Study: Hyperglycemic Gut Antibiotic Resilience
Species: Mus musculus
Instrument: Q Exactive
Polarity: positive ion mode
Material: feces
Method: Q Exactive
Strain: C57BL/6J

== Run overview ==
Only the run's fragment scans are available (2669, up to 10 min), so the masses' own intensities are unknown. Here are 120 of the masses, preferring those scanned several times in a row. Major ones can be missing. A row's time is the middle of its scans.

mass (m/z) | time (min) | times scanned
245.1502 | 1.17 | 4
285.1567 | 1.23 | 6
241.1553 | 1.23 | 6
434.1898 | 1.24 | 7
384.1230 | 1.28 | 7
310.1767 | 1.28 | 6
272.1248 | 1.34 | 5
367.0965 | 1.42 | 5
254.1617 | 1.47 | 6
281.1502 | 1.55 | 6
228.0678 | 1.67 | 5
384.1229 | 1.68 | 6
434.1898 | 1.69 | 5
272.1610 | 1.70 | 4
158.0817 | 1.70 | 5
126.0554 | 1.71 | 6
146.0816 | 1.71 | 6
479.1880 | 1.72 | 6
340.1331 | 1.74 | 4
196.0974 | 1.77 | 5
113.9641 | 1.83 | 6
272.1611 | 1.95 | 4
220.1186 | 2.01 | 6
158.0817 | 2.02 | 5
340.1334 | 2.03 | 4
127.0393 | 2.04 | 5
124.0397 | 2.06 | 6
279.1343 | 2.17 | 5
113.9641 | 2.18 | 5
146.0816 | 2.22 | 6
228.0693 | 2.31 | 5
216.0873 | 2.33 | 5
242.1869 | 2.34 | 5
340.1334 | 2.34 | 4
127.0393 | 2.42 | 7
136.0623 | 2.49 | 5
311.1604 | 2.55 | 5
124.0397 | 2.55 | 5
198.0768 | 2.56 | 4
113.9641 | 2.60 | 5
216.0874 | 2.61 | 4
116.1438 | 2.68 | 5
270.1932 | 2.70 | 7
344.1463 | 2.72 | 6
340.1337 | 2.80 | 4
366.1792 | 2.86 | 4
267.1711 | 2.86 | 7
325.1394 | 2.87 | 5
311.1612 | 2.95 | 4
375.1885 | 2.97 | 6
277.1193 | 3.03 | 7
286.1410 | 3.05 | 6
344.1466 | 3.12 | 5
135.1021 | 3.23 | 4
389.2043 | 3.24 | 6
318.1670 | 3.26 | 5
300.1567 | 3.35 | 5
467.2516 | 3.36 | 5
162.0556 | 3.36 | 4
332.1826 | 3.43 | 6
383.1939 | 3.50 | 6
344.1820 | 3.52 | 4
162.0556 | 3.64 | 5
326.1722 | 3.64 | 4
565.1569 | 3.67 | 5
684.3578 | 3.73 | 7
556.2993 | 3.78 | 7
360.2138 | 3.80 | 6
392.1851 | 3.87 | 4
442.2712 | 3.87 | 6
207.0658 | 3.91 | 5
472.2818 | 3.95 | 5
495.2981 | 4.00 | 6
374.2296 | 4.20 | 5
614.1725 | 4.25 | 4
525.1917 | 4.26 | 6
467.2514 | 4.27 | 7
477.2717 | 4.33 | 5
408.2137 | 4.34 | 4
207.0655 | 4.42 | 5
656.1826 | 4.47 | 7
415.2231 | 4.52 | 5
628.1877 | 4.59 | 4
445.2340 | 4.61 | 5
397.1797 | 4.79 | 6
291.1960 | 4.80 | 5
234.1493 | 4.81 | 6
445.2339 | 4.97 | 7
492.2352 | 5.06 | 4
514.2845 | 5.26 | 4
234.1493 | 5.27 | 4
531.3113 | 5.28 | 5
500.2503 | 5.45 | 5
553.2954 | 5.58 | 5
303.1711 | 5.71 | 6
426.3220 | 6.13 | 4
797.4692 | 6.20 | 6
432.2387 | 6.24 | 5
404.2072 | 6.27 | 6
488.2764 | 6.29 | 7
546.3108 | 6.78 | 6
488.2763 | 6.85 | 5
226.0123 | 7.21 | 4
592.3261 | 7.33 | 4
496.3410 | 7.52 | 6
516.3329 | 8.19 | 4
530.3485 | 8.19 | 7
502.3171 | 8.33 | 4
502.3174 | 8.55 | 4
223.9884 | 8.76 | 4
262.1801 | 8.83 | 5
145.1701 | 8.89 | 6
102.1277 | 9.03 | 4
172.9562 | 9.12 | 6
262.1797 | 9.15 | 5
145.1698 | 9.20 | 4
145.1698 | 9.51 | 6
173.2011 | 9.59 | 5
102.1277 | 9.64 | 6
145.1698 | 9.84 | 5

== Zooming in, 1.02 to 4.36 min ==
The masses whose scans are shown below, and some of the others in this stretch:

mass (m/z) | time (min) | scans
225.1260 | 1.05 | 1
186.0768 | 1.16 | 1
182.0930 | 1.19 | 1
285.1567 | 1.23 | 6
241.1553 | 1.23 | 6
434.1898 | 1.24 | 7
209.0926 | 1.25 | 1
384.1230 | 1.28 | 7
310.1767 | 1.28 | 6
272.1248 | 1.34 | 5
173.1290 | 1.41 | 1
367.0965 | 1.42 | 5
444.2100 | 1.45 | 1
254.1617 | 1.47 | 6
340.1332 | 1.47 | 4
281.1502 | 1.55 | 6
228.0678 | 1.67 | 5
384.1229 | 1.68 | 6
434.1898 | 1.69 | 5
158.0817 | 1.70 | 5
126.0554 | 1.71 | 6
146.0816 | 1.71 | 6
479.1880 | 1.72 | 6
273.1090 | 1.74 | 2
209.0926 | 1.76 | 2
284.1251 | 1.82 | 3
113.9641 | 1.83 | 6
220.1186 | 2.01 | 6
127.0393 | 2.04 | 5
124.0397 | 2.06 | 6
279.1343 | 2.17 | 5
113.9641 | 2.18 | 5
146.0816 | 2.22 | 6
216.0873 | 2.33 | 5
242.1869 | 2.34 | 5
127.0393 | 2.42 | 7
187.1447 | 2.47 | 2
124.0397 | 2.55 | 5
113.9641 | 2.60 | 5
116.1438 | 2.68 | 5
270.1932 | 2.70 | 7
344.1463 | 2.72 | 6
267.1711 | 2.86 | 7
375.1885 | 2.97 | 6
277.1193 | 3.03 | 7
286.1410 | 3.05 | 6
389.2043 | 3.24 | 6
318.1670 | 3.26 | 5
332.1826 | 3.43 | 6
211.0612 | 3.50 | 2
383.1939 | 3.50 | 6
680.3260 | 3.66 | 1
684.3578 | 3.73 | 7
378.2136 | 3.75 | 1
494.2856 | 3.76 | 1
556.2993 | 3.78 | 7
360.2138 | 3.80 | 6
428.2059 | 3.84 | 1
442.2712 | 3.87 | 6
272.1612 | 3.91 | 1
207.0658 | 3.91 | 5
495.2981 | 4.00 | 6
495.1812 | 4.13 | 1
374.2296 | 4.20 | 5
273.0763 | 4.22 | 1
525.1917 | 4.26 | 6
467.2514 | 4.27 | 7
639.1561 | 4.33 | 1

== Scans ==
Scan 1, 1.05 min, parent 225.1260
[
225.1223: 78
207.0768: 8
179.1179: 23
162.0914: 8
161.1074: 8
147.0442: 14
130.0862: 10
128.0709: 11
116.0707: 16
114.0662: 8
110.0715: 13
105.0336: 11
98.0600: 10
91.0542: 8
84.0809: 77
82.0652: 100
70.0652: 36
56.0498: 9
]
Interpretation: By mass alone: 91.0542 C7H7+. Formula: undetermined. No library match.

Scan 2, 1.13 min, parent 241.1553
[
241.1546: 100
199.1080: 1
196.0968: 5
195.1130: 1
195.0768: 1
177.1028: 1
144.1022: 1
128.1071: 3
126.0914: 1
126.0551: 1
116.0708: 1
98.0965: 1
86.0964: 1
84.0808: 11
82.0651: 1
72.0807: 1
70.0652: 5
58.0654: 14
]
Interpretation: Composition C12H21N2O3+; not identified further.
Peak assignments:
- m/z 58.0654 C3H8N+
- m/z 70.0652 C4H8N+
- m/z 72.0807 C4H10N+
- m/z 82.0651 C5H8N+
- m/z 84.0808 C5H10N+
- m/z 86.0964 C5H12N+
- m/z 98.0965 C6H12N+
- m/z 116.0708 C5H10NO2+
- m/z 126.0551 C6H8NO2+
- m/z 126.0914 C7H12NO+
- m/z 128.1071 C7H14NO+
- m/z 144.1022 C7H14NO2+ (C5H7NO lost)
- m/z 177.1028 C10H13N2O+
- m/z 195.1130 C10H15N2O2+ (C2H6O lost)
- m/z 196.0968 C10H14NO3+ (C2H7N lost)
- m/z 199.1080 C9H15N2O3+ (C3H6 lost)
- m/z 241.1546 C12H21N2O3+ precursor

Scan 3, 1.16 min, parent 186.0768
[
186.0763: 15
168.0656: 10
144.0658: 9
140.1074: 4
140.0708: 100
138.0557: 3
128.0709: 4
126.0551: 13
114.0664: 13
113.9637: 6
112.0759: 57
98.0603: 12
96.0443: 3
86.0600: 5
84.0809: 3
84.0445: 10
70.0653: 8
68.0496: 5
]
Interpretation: Composition C8H12NO4+; not identified further.
Peak assignments:
- m/z 68.0496 C4H6N+
- m/z 70.0653 C4H8N+
- m/z 84.0445 C4H6NO+
- m/z 86.0600 C4H8NO+
- m/z 98.0603 C5H8NO+ (C3H4O3 lost)
- m/z 112.0759 C6H10NO+ (C2H2O3 lost)
- m/z 126.0551 C6H8NO2+ (C2H4O2 lost)
- m/z 128.0709 C6H10NO2+ (C2H2O2 lost)
- m/z 140.0708 C7H10NO2+ (CH2O2 lost)
- m/z 144.0658 C6H10NO3+ (C2H2O lost)
- m/z 168.0656 C8H10NO3+ (H2O lost)
- m/z 186.0763 C8H12NO4+ precursor

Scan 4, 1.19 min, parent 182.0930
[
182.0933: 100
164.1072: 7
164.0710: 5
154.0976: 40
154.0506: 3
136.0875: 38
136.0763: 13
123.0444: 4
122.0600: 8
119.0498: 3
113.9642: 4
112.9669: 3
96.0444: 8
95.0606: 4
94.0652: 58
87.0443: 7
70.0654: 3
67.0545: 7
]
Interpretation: C8H12N3O2+; most likely C8H11N3O2 as [M+H]+. No structure assigned.
Peak assignments:
- m/z 67.0545 C5H7+
- m/z 70.0654 C4H8N+
- m/z 87.0443 C4H7O2+ (C4H5N3 lost)
- m/z 94.0652 C6H8N+ (C2H4N2O2 lost)
- m/z 95.0606 C5H7N2+ (C3H5NO2 lost)
- m/z 96.0444 C5H6NO+ (C3H6N2O lost)
- m/z 122.0600 C7H8NO+ (CH4N2O lost)
- m/z 123.0444 C7H7O2+ (CH5N3 lost)
- m/z 136.0875 C7H10N3+ (CH2O2 lost)
- m/z 154.0976 C7H12N3O+ (CO lost)
- m/z 182.0933 C8H12N3O2+ precursor
Ranked candidates for C8H11N3O2 [M+H]+:
- 2-amino-6-propan-2-ylpyrimidine-4-carboxylic acid, CC(C)c1cc(C(=O)O)nc(N)n1: 0.31
- CCCc1cc(C(=O)O)nc(N)n1 (in silico): 0.05
- other: 0.64

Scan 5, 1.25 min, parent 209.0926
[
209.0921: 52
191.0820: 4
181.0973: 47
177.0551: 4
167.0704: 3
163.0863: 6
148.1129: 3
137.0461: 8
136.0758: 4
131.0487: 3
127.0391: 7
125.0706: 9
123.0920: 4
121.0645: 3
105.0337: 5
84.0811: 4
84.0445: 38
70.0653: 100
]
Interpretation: Composition C10H13N2O3+; not identified further. Class: Carboxylic acids and derivatives.
Peak assignments:
- m/z 70.0653 C4H8N+
- m/z 84.0445 C4H6NO+
- m/z 84.0811 C5H10N+
- m/z 105.0337 C7H5O+
- m/z 125.0706 C6H9N2O+ (C4H4O2 lost)
- m/z 127.0391 C6H7O3+ (C4H6N2 lost)
- m/z 136.0758 C8H10NO+ (C2H3NO2 lost)
- m/z 163.0863 C9H11N2O+ (CH2O2 lost)
- m/z 181.0973 C9H13N2O2+ (CO lost)
- m/z 191.0820 C10H11N2O2+ (H2O lost)
- m/z 209.0921 C10H13N2O3+ precursor

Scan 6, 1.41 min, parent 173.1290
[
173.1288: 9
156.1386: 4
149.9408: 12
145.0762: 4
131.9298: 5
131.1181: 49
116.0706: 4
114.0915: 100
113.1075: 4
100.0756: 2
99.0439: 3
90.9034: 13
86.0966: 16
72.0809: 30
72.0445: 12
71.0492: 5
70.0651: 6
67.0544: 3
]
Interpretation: C8H16N2O2, [M+H]+: N-(4-acetamidobutyl)acetamide or an isomer (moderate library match). C(C)(=O)NCCCCNC(C)=O.
Peak assignments:
- m/z 70.0651 C4H8N+
- m/z 72.0445 C3H6NO+
- m/z 72.0809 C4H10N+
- m/z 86.0966 C5H12N+ (C3H5NO2 lost)
- m/z 99.0439 C5H7O2+ (C3H10N2 lost)
- m/z 113.1075 C6H13N2+ (C2H4O2 lost)
- m/z 114.0915 C6H12NO+ (C2H5NO lost)
- m/z 116.0706 C5H10NO2+ (C3H7N lost)
- m/z 131.1181 C6H15N2O+ (C2H2O lost)
- m/z 173.1288 C8H17N2O2+ precursor

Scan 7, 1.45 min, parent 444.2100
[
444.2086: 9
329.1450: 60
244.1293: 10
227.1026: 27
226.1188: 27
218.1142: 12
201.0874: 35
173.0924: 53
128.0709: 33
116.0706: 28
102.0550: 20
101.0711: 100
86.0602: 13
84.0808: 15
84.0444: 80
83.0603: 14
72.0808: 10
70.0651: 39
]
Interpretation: C18H30N5O8+; most likely C18H29N5O8 as [M+H]+. No structure assigned.
Peak assignments:
- m/z 70.0651 C4H8N+
- m/z 72.0808 C4H10N+
- m/z 83.0603 C4H7N2+
- m/z 84.0444 C4H6NO+
- m/z 84.0808 C5H10N+
- m/z 86.0602 C4H8NO+
- m/z 101.0711 C4H9N2O+
- m/z 102.0550 C4H8NO2+
- m/z 116.0706 C5H10NO2+
- m/z 128.0709 C6H10NO2+
- m/z 173.0924 C7H13N2O3+
- m/z 201.0874 C8H13N2O4+
- m/z 218.1142 C8H16N3O4+
- m/z 226.1188 C10H16N3O3+
- m/z 227.1026 C10H15N2O4+
- m/z 244.1293 C10H18N3O4+
- m/z 329.1450 C13H21N4O6+
- m/z 444.2086 C18H30N5O8+ precursor

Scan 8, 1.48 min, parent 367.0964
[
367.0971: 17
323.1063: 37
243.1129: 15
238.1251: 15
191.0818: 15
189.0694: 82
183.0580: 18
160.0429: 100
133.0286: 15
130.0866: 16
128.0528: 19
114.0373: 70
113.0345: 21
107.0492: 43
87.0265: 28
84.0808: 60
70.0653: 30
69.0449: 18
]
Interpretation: Composition C16H19N2O6S+; not identified further.
Peak assignments:
- m/z 69.0449 C3H5N2+
- m/z 70.0653 C4H8N+
- m/z 84.0808 C5H10N+
- m/z 87.0265 C4H7S+
- m/z 107.0492 C7H7O+
- m/z 113.0345 C4H5N2O2+
- m/z 114.0373 C5H8NS+
- m/z 128.0528 C6H10NS+
- m/z 130.0866 C6H12NO2+
- m/z 133.0286 C8H5O2+
- m/z 160.0429 C6H10NO2S+
- m/z 183.0580 C8H11N2OS+
- m/z 191.0818 C10H11N2O2+
- m/z 243.1129 C14H15N2O2+
- m/z 323.1063 C15H19N2O4S+ (CO2 lost)
- m/z 367.0971 C16H19N2O6S+ precursor

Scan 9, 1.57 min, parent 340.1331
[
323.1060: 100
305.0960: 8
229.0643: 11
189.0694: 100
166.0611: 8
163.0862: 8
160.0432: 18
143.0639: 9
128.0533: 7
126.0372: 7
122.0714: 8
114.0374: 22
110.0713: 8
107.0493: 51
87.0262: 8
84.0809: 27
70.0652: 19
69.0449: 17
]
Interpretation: Composition C15H22N3O4S+; not identified further.
Peak assignments:
- m/z 69.0449 C3H5N2+
- m/z 70.0652 C4H8N+
- m/z 84.0809 C5H10N+
- m/z 87.0262 C4H7S+
- m/z 107.0493 C7H7O+
- m/z 110.0713 C5H8N3+
- m/z 114.0374 C5H8NS+
- m/z 122.0714 C6H8N3+
- m/z 126.0372 C6H8NS+
- m/z 128.0533 C6H10NS+
- m/z 143.0639 C6H11N2S+
- m/z 160.0432 C6H10NO2S+
- m/z 163.0862 C9H11N2O+
- m/z 166.0611 C7H8N3O2+
- m/z 189.0694 C7H13N2O2S+
- m/z 229.0643 C9H13N2O3S+
- m/z 305.0960 C15H17N2O3S+ (H2O + NH3 lost)
- m/z 323.1060 C15H19N2O4S+ (NH3 lost)

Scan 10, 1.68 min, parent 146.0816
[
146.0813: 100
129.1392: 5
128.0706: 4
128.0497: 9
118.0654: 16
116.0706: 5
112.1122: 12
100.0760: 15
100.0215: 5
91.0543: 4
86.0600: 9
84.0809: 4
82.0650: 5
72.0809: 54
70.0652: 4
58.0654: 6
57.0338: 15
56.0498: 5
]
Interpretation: C6H12NO3+; most likely C6H11NO3 as [M+H]+. No structure assigned.
Peak assignments:
- m/z 56.0498 C3H6N+ (C3H6O3 lost)
- m/z 57.0338 C3H5O+ (C3H7NO2 lost)
- m/z 58.0654 C3H8N+ (C3H4O3 lost)
- m/z 70.0652 C4H8N+ (C2H4O3 lost)
- m/z 72.0809 C4H10N+ (C2H2O3 lost)
- m/z 82.0650 C5H8N+ (CH2O2 + H2O lost)
- m/z 84.0809 C5H10N+ (CH2O3 lost)
- m/z 86.0600 C4H8NO+ (C2H4O2 lost)
- m/z 100.0760 C5H10NO+ (CH2O2 lost)
- m/z 116.0706 C5H10NO2+ (CH2O lost)
- m/z 128.0706 C6H10NO2+ (H2O lost)
- m/z 146.0813 C6H12NO3+ precursor

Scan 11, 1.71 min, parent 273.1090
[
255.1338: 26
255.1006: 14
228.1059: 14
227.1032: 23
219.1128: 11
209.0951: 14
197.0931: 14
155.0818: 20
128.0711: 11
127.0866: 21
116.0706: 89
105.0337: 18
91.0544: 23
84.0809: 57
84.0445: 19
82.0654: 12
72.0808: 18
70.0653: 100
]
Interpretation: C11H17N2O6+; most likely C11H16N2O6 as [M+H]+. No structure assigned.
Peak assignments:
- m/z 70.0653 C4H8N+
- m/z 72.0808 C4H10N+
- m/z 82.0654 C5H8N+
- m/z 84.0445 C4H6NO+
- m/z 84.0809 C5H10N+
- m/z 91.0544 C7H7+
- m/z 105.0337 C7H5O+
- m/z 116.0706 C5H10NO2+
- m/z 127.0866 C6H11N2O+
- m/z 128.0711 C6H10NO2+
- m/z 155.0818 C7H11N2O2+
- m/z 197.0931 C9H13N2O3+ (C2H4O3 lost)
- m/z 227.1032 C10H15N2O4+ (CH2O2 lost)
Ranked candidates for C11H16N2O6 [M+H]+:
- O=C(O)CCC(=O)NCC(=O)N1CCCC1C(=O)O: 0.10
- other: 0.90

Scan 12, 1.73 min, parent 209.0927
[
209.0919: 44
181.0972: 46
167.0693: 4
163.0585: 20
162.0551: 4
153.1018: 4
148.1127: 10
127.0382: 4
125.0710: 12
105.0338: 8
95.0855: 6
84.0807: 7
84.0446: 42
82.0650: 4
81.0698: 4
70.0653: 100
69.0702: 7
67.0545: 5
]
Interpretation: Composition C10H13N2O3+; not identified further.
Peak assignments:
- m/z 67.0545 C5H7+
- m/z 69.0702 C5H9+
- m/z 70.0653 C4H8N+
- m/z 81.0698 C6H9+
- m/z 82.0650 C5H8N+
- m/z 84.0446 C4H6NO+
- m/z 84.0807 C5H10N+
- m/z 95.0855 C7H11+
- m/z 105.0338 C7H5O+
- m/z 125.0710 C6H9N2O+ (C4H4O2 lost)
- m/z 153.1018 C8H13N2O+ (C2O2 lost)
- m/z 162.0551 C9H8NO2+ (CH5NO lost)
- m/z 181.0972 C9H13N2O2+ (CO lost)
- m/z 209.0919 C10H13N2O3+ precursor
Ranked candidates:
- 1,7-diazatricyclo[7.3.0.03,7]dodecane-2,6,8-trione, O=C1C2CCC(=O)N2C(=O)C2CCCN12 as [M+H]+: 0.21
- Cyclo(Pro-Glu), O=C(O)CCC1NC(=O)C2CCCN2C1=O as [M+H-H2O]+: 0.10
- PyroGlu-Pro, O=C1CCC(C(=O)N2CCCC2C(=O)O)N1 as [M+H-H2O]+: 0.06
- other: 0.63

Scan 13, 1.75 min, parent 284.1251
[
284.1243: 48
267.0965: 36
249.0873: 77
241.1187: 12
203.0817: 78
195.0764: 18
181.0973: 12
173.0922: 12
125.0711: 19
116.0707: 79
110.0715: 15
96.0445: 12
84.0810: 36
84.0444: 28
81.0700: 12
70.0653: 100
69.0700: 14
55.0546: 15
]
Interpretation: C12H18N3O5+; most likely C12H17N3O5 as [M+H]+. No structure assigned.
Peak assignments:
- m/z 55.0546 C4H7+
- m/z 69.0700 C5H9+
- m/z 70.0653 C4H8N+
- m/z 81.0700 C6H9+
- m/z 84.0444 C4H6NO+
- m/z 84.0810 C5H10N+
- m/z 96.0445 C5H6NO+
- m/z 110.0715 C5H8N3+
- m/z 116.0707 C5H10NO2+
- m/z 125.0711 C6H9N2O+
- m/z 173.0922 C7H13N2O3+
- m/z 181.0973 C9H13N2O2+
- m/z 195.0764 C9H11N2O3+ (C3H7NO2 lost)
- m/z 203.0817 C11H11N2O2+
- m/z 241.1187 C11H17N2O4+ (HNCO lost)
- m/z 249.0873 C12H13N2O4+ (H2O + NH3 lost)
- m/z 284.1243 C12H18N3O5+ precursor
Ranked candidates:
- O=C1CCC(C(=O)NCC(=O)N2CCCC2C(=O)O)N1 as [M+H]+: 0.48
- Glu-Gly-Pro, NC(CCC(=O)O)C(=O)NCC(=O)N1CCCC1C(=O)O as [M+H-H2O]+: 0.07
- Cyclopetide 2, O=C(O)CCC1N=C(O)C2CCCN2C(=O)CN=C1O as [M+H]+: 0.05
- other: 0.40

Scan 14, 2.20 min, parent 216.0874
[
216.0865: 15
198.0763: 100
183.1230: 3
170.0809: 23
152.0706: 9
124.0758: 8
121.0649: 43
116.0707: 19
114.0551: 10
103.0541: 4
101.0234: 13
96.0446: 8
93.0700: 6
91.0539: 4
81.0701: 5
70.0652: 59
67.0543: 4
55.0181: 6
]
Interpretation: [M+H]+ of C9H13NO5, probably Succinyl-L-proline, O=C(O)CCC(=O)N1CCCC1C(=O)O.
Peak assignments:
- m/z 55.0181 C3H3O+
- m/z 70.0652 C4H8N+ pyrrolinium (proline/pyrrolidine immonium)
- m/z 81.0701 C6H9+
- m/z 93.0700 C7H9+
- m/z 96.0446 C5H6NO+
- m/z 101.0234 C4H5O3+ (*C(=O)CCC(=O)O)
- m/z 114.0551 C5H8NO2+ (*N1CCCC1C(=O)O)
- m/z 116.0707 C5H10NO2+ (*N1CCCC1C(=O)O)
- m/z 121.0649 C8H9O+ (CH5NO4 lost)
- m/z 124.0758 C7H10NO+ (C2H4O4 lost)
- m/z 152.0706 C8H10NO2+ (CH2O2 + H2O lost)
- m/z 170.0809 C8H12NO3+ (CH2O2 lost)
- m/z 198.0763 C9H12NO4+ (H2O lost)
- m/z 216.0865 C9H14NO5+ precursor
Ranked candidates for C9H13NO5 [M+H]+:
- Succinyl-L-proline, O=C(O)CCC(=O)N1CCCC1C(=O)O: 0.75
- other: 0.25

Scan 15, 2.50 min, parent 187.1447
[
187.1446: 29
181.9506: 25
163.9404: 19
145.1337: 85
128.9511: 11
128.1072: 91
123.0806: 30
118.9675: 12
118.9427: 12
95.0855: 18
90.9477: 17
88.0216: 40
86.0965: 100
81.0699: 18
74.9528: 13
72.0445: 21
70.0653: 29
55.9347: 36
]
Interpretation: [M+H]+ of C9H18N2O2, probably N-(5-acetamidopentyl)acetamide, CC(=O)NCCCCCNC(C)=O. Class: Carboxylic acids and derivatives.
Peak assignments:
- m/z 70.0653 C4H8N+
- m/z 72.0445 C3H6NO+
- m/z 81.0699 C6H9+
- m/z 86.0965 C5H12N+
- m/z 95.0855 C7H11+ (C2H8N2O2 lost)
- m/z 123.0806 C8H11O+
- m/z 128.1072 C7H14NO+ (*CCCCCNC(C)=O)
- m/z 145.1337 C7H17N2O+ (C2H2O lost)
- m/z 187.1446 C9H19N2O2+ precursor
Ranked candidates for C9H18N2O2 [M+H]+:
- N-(5-acetamidopentyl)acetamide, CC(=O)NCCCCCNC(C)=O: 0.73
- other: 0.27

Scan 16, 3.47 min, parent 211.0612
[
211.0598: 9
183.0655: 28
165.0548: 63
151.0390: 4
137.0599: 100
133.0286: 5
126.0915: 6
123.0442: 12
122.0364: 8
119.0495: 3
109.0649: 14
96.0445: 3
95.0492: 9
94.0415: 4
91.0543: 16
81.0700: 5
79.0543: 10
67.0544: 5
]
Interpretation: C10H11O5+; most likely C10H10O5 as [M+H]+. No structure assigned.
Peak assignments:
- m/z 67.0544 C5H7+
- m/z 79.0543 C6H7+
- m/z 81.0700 C6H9+
- m/z 91.0543 C7H7+
- m/z 95.0492 C6H7O+
- m/z 109.0649 C7H9O+
- m/z 123.0442 C7H7O2+ (C3H4O3 lost)
- m/z 133.0286 C8H5O2+ (C2H6O3 lost)
- m/z 137.0599 C8H9O2+ (C2H2O3 lost)
- m/z 165.0548 C9H9O3+ (CH2O2 lost)
- m/z 183.0655 C9H11O4+ (CO lost)
- m/z 211.0598 C10H11O5+ precursor

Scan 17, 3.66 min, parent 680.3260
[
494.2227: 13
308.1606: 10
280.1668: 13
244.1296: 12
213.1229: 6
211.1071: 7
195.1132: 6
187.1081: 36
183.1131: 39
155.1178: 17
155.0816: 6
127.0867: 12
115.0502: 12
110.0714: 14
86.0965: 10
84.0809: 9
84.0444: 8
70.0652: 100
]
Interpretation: C30H46N7O11+; most likely C30H45N7O11 as [M+H]+. No structure assigned.
Peak assignments:
- m/z 70.0652 C4H8N+
- m/z 84.0444 C4H6NO+
- m/z 84.0809 C5H10N+
- m/z 86.0965 C5H12N+
- m/z 110.0714 C5H8N3+
- m/z 115.0502 C4H7N2O2+
- m/z 127.0867 C6H11N2O+
- m/z 155.0816 C7H11N2O2+
- m/z 155.1178 C8H15N2O+
- m/z 183.1131 C9H15N2O2+
- m/z 187.1081 C8H15N2O3+
- m/z 195.1132 C10H15N2O2+
- m/z 211.1071 C10H15N2O3+
- m/z 213.1229 C10H17N2O3+
- m/z 244.1296 C10H18N3O4+
- m/z 280.1668 C14H22N3O3+
- m/z 308.1606 C15H22N3O4+

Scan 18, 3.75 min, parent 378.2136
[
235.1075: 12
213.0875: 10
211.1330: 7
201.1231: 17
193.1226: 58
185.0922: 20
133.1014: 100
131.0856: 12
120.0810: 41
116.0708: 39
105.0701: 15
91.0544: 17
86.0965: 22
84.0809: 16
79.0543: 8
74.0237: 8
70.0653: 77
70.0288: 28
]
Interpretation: Ion formula probably C17H32NO8+. This spectrum alone may not be enough to confirm it.
Peak assignments:
- m/z 79.0543 C6H7+
- m/z 91.0544 C7H7+
- m/z 105.0701 C8H9+
- m/z 131.0856 C10H11+
- m/z 133.1014 C10H13+
- m/z 193.1226 C12H17O2+
- m/z 211.1330 C12H19O3+

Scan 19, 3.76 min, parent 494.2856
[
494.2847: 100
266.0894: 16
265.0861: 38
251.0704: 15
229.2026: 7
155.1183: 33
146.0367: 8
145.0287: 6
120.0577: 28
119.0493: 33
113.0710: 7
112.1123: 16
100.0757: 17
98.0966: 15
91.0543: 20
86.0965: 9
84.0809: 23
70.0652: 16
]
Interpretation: By mass alone: 155.1183 C8H15N2O+, 113.0710 C5H9N2O+, 112.1123 C7H14N+, 100.0757 C5H10NO+, 98.0966 C6H12N+, 91.0543 C7H7+, 86.0965 C5H12N+, 84.0809 C5H10N+, 70.0652 C4H8N+. Commonly read as 91.0543 (benzyl or tropylium), 86.0965 (leucine or isoleucine immonium), 84.0809 (lysine or pipecolate immonium), though other structures fit. Formula: undetermined. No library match.

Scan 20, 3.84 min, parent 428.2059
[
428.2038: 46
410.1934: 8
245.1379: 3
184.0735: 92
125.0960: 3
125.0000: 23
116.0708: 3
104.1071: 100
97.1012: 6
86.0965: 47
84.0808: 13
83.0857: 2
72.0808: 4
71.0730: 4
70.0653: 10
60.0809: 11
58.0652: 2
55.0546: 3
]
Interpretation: Likely the lipid LPC 9:1;O2 (C17H34NO9P, [M+H]+).
Peak assignments:
- m/z 60.0809 C3H10N+
- m/z 70.0653 C4H8N+
- m/z 84.0808 C5H10N+
- m/z 86.0965 C5H12N+
- m/z 97.1012 C7H13+
- m/z 104.1071 C5H14NO+
- m/z 125.0000 C2H6O4P+
- m/z 184.0735 C5H15NO4P+
- m/z 410.1934 C17H33NO8P+ (H2O lost)
- m/z 428.2038 C17H35NO9P+ precursor

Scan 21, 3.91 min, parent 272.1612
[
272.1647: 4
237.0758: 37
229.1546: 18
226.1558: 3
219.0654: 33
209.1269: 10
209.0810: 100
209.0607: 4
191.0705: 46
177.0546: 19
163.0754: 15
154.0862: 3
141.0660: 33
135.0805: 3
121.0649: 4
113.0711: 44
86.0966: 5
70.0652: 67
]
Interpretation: C12H22N3O4+; most likely C12H21N3O4 as [M+H]+. No structure assigned.

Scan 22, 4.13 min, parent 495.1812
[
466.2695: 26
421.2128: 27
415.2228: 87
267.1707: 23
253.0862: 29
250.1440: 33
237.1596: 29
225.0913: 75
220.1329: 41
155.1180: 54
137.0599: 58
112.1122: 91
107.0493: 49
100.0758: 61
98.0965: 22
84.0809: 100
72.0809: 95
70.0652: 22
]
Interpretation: Precursor loses SO3 to 415.2228. By mass alone: 155.1180 C8H15N2O+, 112.1122 C7H14N+, 107.0493 C7H7O+, 100.0758 C5H10NO+, 98.0965 C6H12N+, 84.0809 C5H10N+, 72.0809 C4H10N+, 70.0652 C4H8N+. Commonly read as 84.0809 (lysine or pipecolate immonium), 70.0652 (proline immonium), though other structures fit. Candidate ion formulas, none certain: C23H31N2O8S+, score 0.37. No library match.

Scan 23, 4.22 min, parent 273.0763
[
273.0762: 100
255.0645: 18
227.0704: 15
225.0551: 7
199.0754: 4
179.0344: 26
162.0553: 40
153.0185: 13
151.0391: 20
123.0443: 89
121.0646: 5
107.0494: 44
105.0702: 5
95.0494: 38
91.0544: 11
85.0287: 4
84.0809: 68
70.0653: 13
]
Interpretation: Precursor loses H2O to 255.0645, CH2O2 to 227.0704. By mass alone: 123.0443 C7H7O2+, 121.0646 C8H9O+, 107.0494 C7H7O+, 105.0702 C8H9+, 95.0494 C6H7O+, 91.0544 C7H7+, 85.0287 C4H5O2+, 84.0809 C5H10N+, 70.0653 C4H8N+. Commonly read as 84.0809 (lysine or pipecolate immonium), though other structures fit. Formula: undetermined. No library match.

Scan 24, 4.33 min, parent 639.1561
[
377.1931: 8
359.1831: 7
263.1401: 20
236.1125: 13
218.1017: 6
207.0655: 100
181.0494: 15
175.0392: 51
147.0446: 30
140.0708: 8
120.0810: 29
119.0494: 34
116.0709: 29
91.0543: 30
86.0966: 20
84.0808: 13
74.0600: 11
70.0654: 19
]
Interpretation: By mass alone: 140.0708 C7H10NO2+, 120.0810 C8H10N+, 116.0709 C5H10NO2+, 91.0543 C7H7+, 86.0966 C5H12N+, 84.0808 C5H10N+, 74.0600 C3H8NO+, 70.0654 C4H8N+. Commonly read as 120.0810 (phenylalanine immonium), 91.0543 (benzyl or tropylium), 86.0966 (leucine or isoleucine immonium), though other structures fit. Formula: undetermined. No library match.

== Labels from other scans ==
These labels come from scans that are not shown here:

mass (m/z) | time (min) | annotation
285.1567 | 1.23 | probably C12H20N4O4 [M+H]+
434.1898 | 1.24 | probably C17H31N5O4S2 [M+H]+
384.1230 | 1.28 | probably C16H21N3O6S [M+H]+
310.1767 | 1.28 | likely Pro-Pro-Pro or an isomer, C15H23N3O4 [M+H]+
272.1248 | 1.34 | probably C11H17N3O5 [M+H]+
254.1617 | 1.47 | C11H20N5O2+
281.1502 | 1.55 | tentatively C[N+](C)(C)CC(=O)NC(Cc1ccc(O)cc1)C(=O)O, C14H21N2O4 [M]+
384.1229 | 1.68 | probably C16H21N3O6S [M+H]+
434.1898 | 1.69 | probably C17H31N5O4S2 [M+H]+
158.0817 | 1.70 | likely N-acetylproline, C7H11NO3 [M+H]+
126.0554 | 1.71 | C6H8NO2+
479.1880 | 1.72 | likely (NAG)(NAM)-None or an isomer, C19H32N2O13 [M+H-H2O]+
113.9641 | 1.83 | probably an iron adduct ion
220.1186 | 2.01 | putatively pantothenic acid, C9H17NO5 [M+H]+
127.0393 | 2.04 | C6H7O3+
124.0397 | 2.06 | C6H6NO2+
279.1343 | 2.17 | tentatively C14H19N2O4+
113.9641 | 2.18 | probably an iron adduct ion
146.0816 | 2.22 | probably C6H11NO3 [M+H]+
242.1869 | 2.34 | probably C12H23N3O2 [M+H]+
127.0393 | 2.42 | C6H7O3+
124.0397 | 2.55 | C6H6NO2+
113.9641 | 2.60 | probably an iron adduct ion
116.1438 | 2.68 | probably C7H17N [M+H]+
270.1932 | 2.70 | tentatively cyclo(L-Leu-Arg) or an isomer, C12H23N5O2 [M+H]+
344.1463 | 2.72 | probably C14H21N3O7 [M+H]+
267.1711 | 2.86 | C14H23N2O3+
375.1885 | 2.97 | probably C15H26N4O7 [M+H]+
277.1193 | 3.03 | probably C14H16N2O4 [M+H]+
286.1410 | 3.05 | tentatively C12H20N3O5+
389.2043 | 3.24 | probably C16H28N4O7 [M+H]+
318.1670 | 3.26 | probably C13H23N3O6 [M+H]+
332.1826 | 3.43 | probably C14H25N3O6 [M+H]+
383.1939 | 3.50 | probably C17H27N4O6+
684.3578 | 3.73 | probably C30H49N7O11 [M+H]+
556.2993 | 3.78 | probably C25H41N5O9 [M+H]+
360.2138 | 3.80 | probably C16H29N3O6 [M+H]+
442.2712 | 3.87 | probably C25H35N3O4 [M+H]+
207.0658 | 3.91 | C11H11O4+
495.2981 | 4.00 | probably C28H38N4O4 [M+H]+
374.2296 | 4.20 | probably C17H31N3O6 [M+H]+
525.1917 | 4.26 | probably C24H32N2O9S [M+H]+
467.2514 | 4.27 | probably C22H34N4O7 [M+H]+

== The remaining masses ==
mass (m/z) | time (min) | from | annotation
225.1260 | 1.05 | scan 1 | unlabelled
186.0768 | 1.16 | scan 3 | C8H12NO4+
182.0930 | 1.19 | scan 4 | probably C8H11N3O2 [M+H]+
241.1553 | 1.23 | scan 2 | C12H21N2O3+
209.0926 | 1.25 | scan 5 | C10H13N2O3+
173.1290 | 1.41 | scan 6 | tentatively N-(4-acetamidobutyl)acetamide or an isomer, C8H16N2O2 [M+H]+
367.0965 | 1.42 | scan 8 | C16H19N2O6S+
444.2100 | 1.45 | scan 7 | probably C18H29N5O8 [M+H]+
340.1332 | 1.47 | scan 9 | C15H22N3O4S+
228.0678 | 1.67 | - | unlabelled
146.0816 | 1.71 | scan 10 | probably C6H11NO3 [M+H]+
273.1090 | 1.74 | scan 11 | probably C11H16N2O6 [M+H]+
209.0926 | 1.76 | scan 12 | C10H13N2O3+
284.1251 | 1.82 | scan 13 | probably C12H17N3O5 [M+H]+
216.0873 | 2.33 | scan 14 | likely Succinyl-L-proline, C9H13NO5 [M+H]+
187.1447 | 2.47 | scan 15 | likely N-(5-acetamidopentyl)acetamide, C9H18N2O2 [M+H]+
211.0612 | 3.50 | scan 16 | probably C10H10O5 [M+H]+
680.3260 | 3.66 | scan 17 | probably C30H45N7O11 [M+H]+
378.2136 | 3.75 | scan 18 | tentatively C17H32NO8+
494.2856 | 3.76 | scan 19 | unlabelled
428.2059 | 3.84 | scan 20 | likely LPC 9:1;O2, C17H34NO9P [M+H]+
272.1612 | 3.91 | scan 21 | probably C12H21N3O4 [M+H]+
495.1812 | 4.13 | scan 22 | unlabelled
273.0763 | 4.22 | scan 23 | unlabelled
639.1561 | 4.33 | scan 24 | unlabelled